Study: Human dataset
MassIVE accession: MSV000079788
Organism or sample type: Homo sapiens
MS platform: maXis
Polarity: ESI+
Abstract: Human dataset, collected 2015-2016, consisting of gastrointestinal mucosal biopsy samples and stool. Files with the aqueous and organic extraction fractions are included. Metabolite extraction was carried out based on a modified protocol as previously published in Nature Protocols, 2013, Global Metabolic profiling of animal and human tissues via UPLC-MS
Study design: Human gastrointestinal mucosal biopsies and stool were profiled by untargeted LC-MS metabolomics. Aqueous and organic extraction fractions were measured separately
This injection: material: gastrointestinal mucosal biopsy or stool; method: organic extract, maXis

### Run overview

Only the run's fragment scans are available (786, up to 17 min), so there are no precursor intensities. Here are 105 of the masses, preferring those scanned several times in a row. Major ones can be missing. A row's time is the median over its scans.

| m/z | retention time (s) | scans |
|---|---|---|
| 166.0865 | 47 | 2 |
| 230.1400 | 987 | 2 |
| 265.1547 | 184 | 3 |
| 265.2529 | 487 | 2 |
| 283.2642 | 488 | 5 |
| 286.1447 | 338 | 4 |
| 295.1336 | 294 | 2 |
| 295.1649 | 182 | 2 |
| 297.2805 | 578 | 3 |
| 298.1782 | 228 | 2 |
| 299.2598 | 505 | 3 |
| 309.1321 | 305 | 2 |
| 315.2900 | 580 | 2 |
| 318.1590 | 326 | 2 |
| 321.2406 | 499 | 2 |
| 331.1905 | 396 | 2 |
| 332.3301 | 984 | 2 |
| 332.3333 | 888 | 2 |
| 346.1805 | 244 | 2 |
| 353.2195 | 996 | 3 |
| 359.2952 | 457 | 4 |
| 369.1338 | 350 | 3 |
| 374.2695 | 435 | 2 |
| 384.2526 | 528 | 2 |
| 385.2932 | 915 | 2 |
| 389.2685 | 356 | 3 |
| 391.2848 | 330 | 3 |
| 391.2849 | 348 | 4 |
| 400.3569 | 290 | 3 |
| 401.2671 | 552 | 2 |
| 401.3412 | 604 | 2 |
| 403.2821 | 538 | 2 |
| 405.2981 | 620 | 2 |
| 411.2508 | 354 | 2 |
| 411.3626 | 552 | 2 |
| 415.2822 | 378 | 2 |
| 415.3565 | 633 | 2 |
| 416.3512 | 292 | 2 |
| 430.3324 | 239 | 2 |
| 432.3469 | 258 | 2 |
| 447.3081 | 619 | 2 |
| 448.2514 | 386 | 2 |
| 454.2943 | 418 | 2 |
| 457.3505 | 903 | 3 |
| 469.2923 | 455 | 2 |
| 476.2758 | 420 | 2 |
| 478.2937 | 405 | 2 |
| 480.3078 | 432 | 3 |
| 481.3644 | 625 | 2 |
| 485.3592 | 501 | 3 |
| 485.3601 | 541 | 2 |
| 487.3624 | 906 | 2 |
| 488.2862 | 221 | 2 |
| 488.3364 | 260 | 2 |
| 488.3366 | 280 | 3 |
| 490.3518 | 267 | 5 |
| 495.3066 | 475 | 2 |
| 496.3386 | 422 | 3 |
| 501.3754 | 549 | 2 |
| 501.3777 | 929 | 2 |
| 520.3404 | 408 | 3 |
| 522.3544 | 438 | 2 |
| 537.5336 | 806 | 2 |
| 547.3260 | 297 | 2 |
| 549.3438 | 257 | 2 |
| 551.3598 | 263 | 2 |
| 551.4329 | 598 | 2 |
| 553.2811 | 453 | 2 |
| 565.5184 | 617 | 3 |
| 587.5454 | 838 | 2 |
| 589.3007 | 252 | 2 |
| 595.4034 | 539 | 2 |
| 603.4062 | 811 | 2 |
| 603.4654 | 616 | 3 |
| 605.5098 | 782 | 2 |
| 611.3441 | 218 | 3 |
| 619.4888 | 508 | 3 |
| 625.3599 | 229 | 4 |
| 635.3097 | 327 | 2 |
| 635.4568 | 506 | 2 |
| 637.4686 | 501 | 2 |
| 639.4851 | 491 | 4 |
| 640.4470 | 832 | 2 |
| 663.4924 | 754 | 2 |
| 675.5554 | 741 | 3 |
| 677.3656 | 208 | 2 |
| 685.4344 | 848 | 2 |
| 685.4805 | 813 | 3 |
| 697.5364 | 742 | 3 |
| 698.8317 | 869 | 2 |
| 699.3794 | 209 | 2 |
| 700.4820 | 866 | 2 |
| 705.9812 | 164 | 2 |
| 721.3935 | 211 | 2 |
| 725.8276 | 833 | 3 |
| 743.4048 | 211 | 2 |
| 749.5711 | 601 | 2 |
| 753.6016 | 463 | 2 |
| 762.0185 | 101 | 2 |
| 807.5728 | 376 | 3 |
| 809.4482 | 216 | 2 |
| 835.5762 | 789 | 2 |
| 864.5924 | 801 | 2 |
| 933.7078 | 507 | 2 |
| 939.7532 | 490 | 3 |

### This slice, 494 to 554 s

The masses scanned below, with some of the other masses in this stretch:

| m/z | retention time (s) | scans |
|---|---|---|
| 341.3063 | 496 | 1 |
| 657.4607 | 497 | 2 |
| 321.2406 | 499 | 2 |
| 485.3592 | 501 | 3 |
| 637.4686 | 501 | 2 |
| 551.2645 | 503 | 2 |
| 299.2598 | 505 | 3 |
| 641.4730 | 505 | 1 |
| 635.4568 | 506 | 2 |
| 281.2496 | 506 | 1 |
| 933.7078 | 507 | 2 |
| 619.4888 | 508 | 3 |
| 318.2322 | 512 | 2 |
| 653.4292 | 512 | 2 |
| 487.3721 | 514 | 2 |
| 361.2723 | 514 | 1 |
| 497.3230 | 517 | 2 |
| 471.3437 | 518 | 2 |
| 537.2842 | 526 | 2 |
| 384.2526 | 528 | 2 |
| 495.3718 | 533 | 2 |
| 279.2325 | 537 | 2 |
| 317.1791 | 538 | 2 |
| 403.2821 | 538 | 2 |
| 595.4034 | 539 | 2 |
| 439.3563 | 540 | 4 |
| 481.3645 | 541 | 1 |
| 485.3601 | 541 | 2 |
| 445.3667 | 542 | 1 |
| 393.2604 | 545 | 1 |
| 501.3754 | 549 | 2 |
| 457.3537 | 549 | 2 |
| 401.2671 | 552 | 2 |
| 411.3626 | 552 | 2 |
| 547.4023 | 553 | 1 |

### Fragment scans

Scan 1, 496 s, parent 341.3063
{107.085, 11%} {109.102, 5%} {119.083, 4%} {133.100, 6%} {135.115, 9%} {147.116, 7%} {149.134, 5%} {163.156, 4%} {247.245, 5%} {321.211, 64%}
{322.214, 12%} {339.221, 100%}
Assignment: Small ions: 109.102 C8H13+, 107.085 C8H11+. No formula scored well. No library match.

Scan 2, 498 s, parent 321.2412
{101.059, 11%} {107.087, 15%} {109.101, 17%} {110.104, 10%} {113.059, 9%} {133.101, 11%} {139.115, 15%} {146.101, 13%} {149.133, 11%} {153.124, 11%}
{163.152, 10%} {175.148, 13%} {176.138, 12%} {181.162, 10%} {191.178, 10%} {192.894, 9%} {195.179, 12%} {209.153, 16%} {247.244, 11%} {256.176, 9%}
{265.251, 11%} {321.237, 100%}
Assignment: The ion is C18H34NaO3+. This ion alone may not settle the call.

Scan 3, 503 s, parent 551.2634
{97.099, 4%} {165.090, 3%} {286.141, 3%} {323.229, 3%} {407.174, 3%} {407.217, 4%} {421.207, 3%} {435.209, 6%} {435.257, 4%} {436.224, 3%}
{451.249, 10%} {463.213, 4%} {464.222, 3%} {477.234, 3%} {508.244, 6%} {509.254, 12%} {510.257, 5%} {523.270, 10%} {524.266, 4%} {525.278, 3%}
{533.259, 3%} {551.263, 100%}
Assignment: Mass differences fit CO to 523.270, C2H2O to 509.254. No formula scored well. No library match.

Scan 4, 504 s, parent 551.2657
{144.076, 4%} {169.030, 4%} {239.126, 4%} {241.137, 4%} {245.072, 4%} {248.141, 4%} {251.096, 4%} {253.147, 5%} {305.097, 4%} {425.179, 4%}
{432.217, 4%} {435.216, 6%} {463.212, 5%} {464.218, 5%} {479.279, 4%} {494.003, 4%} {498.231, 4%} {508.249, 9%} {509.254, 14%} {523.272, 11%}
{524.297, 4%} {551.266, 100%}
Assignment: Mass differences fit CO to 523.272, C2H2O to 509.254. No formula scored well. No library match.

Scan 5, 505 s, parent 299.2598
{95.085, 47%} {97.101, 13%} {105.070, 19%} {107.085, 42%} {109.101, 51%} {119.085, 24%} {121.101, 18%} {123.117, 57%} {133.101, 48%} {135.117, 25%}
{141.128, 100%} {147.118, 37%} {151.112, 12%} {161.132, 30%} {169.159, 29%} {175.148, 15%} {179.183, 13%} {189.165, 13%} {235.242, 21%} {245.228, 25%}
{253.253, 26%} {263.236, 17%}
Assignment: Level 4: C18H34O3 | [M+H]+.
Annotated peaks: 95.085: C7H11+; 97.101: C7H13+; 105.070: C8H9+; 107.085: C8H11+; 109.101: C8H13+ loss of C10H22O3; 119.085: C9H11+; 121.101: C9H13+; 123.117: C9H15+ loss of C9H20O3; 133.101: C10H13+; 135.117: C10H15+; 141.128: C9H17O+ loss of C9H18O2; 147.118: C11H15+; 151.112: C10H15O+; 161.132: C12H17+; 169.159: C11H21O+ loss of C7H14O2; 235.242: C17H31+ loss of CH2O2 + H2O; 245.228: C18H29+ loss of 3 H2O; 253.253: C17H33O+ loss of CH2O2; 263.236: C18H31O+ loss of 2 H2O

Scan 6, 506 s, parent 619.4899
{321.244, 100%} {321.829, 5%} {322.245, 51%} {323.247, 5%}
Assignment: Best ion formula, uncertain: C36H68NaO6+. Estimated probability 0.82.
Annotated peaks: 321.244: C20H33O3+

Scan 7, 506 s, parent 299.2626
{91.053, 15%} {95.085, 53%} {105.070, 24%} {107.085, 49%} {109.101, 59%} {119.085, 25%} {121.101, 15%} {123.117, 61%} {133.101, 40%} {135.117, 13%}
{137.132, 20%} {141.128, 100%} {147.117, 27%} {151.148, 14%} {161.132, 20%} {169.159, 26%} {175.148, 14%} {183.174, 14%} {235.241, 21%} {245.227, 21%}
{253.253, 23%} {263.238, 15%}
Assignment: No formula scored well. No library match.

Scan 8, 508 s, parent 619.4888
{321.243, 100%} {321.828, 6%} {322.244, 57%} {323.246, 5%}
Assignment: Best ion formula, uncertain: C36H68NaO6+. Estimated probability 0.82.
Annotated peaks: 321.243: C20H33O3+

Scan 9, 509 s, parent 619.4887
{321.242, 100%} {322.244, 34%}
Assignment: Best ion formula, uncertain: C36H68NaO6+. Estimated probability 0.82.

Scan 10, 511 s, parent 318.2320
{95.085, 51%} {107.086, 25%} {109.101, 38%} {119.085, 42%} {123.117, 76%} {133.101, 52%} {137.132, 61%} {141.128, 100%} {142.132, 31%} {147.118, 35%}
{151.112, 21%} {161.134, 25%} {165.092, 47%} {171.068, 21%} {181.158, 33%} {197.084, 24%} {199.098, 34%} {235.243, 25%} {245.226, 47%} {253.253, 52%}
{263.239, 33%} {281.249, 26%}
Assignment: Small ions: 141.128 C9H17O+, 137.132 C10H17+, 123.117 C9H15+, 107.086 C8H11+, 95.085 C7H11+. No formula scored well. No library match.

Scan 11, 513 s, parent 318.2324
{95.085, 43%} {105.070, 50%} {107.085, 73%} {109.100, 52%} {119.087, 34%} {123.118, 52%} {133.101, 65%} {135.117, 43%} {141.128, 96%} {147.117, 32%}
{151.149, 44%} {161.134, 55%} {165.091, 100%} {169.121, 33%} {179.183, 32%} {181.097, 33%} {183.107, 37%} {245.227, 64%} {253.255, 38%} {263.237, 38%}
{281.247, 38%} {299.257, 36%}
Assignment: Small ions: 151.149 C11H19+, 141.128 C9H17O+, 123.118 C9H15+, 105.070 C8H9+, 95.085 C7H11+. No formula scored well. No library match.

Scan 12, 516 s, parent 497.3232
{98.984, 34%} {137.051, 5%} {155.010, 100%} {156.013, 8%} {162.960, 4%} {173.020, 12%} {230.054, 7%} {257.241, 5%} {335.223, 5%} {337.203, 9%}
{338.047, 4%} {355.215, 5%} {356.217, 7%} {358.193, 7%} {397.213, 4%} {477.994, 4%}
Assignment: A weak lead: LPG O-18:1, C24H49O8P, [M+H]+. Estimated probability 0.59.
Annotated peaks: 98.984: H4O4P+; 155.010: C3H8O5P+; 173.020: C3H10O6P+

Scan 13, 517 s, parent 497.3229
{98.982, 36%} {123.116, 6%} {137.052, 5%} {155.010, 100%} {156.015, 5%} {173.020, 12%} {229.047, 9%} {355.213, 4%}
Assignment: A weak lead: LPG O-18:1, C24H49O8P, [M+H]+. Estimated probability 0.59.
Annotated peaks: 98.982: H4O4P+; 123.116: C9H15+; 155.010: C3H8O5P+; 173.020: C3H10O6P+

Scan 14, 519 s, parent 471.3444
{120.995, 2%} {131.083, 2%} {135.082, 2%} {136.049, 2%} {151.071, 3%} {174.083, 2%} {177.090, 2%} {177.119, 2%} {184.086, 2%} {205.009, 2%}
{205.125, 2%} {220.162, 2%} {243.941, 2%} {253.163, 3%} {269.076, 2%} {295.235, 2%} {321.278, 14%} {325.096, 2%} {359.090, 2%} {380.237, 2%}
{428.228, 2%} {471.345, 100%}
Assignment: Best ion formula, uncertain: C30H47O4+. This scan alone may not settle the call.

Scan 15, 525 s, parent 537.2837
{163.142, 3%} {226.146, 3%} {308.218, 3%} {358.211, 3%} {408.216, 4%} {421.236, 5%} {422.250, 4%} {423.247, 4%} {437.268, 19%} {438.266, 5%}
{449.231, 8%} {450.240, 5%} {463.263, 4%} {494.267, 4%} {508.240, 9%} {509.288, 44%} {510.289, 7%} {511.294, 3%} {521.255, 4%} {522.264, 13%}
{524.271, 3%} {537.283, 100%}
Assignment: Mass differences fit CO to 509.288. Small ions: 163.142 C7H19N2O2+. No formula scored well. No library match.

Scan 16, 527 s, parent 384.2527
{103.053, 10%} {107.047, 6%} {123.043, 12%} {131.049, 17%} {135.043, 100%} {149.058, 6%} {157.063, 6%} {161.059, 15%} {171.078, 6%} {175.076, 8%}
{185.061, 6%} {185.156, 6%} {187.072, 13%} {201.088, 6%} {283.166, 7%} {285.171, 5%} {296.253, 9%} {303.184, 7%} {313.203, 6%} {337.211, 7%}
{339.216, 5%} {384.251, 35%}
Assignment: Level 3: C24H33NO3 | [M+H]+ | guineensine or isomer | CC(C)CNC(=O)C=CC=CCCCCCCC=Cc1ccc2c(c1)OCO2 Chain isomers are possible.
Annotated peaks: 103.053: C8H7+; 123.043: C7H7O2+; 131.049: C9H7O+; 135.043: C8H7O2+; 149.058: C9H9O2+; 157.063: C11H9O+; 161.059: C10H9O2+; 175.076: C11H11O2+; 185.061: C12H9O2+ loss of C12H25NO; 283.166: C19H23O2+ loss of C5H11NO; 384.251: C24H34NO3+ precursor

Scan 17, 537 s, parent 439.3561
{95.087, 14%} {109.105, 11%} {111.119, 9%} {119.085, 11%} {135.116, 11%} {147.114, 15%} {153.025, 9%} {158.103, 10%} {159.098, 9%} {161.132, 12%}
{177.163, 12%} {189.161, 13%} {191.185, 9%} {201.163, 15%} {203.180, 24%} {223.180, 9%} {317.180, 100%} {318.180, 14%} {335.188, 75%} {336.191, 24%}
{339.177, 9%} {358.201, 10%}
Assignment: Best ion formula, uncertain: C30H47O2+. Much of the strong signal is not assigned to this ion.

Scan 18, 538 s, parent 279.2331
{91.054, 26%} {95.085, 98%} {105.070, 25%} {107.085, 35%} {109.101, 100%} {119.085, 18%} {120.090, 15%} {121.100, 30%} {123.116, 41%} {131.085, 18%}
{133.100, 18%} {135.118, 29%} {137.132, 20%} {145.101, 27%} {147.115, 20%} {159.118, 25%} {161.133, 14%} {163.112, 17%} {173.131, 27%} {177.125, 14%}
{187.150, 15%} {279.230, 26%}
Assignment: A weak lead: FA 18:3, C18H30O2, [M+H]+. Estimated probability 0.52.
Annotated peaks: 91.054: C7H7+ loss of C11H24O2; 95.085: C7H11+ loss of C11H20O2; 105.070: C8H9+ loss of C10H22O2; 107.085: C8H11+ loss of C10H20O2; 109.101: C8H13+ loss of C10H18O2; 119.085: C9H11+ loss of C9H20O2; 121.100: C9H13+ loss of C9H18O2; 123.116: C9H15+ loss of C9H16O2; 131.085: C10H11+; 133.100: C10H13+ loss of C8H18O2; 135.118: C10H15+ loss of C8H16O2; 137.132: C10H17+ loss of C8H14O2; 145.101: C11H13+; 147.115: C11H15+ loss of C7H16O2; 161.133: C12H17+ loss of C6H14O2; 163.112: C11H15O+ loss of C7H16O; 279.230: C18H31O2+ precursor

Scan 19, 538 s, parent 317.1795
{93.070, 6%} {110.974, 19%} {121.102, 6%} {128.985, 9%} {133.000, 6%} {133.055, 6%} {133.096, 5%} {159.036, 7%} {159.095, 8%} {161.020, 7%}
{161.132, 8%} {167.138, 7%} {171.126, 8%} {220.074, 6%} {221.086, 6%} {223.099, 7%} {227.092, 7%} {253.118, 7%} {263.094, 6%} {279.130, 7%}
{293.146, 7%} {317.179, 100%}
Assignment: Small ions: 161.132 C12H17+, 133.096 C5H13N2O2+, 121.102 C9H13+, 93.070 C7H9+. No formula scored well. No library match.

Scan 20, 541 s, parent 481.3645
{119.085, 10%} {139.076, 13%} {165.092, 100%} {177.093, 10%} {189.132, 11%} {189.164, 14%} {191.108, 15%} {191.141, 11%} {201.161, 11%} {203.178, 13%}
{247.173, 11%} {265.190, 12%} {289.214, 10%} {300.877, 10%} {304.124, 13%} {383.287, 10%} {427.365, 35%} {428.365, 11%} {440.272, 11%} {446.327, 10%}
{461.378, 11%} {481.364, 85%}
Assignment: Mass differences fit H2O + NH3 to 446.327. Small ions: 119.085 C9H11+. Formula candidates: C27H49N2O5+ 0.19. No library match.

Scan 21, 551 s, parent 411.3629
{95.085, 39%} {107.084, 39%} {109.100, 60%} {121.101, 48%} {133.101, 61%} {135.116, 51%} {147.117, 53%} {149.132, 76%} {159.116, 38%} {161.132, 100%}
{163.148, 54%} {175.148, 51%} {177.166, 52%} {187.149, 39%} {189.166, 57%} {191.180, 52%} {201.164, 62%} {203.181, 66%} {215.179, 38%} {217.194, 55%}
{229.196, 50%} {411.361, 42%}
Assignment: The ion is C29H47O+. Estimated probability 0.98.
Annotated peaks: 95.085: C7H11+; 107.084: C8H11+; 109.100: C8H13+; 121.101: C9H13+; 133.101: C10H13+; 135.116: C10H15+; 147.117: C11H15+; 149.132: C11H17+; 159.116: C12H15+; 161.132: C12H17+; 163.148: C12H19+; 175.148: C13H19+; 187.149: C14H19+; 191.180: C14H23+; 201.164: C15H21+; 203.181: C15H23+; 215.179: C16H23+ loss of C13H24O; 217.194: C16H25+ loss of C13H22O; 229.196: C17H25+ loss of C12H22O; 411.361: C29H47O+ precursor

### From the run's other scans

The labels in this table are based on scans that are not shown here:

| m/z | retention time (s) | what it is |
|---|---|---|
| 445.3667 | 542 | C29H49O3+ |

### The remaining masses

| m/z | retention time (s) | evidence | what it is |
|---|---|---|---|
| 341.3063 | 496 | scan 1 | unlabelled |
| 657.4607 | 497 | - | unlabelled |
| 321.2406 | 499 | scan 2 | probably C18H34NaO3+ |
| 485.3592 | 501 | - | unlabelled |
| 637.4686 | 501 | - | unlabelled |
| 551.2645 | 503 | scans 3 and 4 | unlabelled |
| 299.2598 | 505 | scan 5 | probably C18H34O3 [M+H]+ |
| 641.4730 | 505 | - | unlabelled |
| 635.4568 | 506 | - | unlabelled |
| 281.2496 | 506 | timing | probably [M+H-H2O]+ of the molecule that gives 299.2598 (C18H34O3) |
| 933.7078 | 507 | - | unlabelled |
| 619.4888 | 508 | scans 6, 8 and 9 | tentatively C36H68NaO6+ |
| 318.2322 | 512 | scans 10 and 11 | unlabelled |
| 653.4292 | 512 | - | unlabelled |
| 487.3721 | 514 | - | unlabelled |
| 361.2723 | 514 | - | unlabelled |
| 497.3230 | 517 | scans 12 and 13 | tentatively LPG O-18:1, C24H49O8P [M+H]+ |
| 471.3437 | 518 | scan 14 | tentatively C30H47O4+ |
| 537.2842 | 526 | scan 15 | unlabelled |
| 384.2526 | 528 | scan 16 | tentatively guineensine or an isomer, C24H33NO3 [M+H]+ |
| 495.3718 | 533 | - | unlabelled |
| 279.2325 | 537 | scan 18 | tentatively FA 18:3, C18H30O2 [M+H]+ |
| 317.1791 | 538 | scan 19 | unlabelled |
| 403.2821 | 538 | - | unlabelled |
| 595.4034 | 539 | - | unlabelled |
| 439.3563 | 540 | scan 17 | tentatively C30H47O2+ (the spectrum may be mixed) |
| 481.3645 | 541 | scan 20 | unlabelled |
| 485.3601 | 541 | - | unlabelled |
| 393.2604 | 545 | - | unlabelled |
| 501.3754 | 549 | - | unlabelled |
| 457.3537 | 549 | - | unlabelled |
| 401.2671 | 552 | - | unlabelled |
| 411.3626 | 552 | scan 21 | C29H47O+ |
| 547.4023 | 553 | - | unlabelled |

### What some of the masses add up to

- At 505 s, 2 masses probably come from one molecule, C18H34O3: 299.2598 [M+H]+ and 281.2496 [M+H-H2O]+.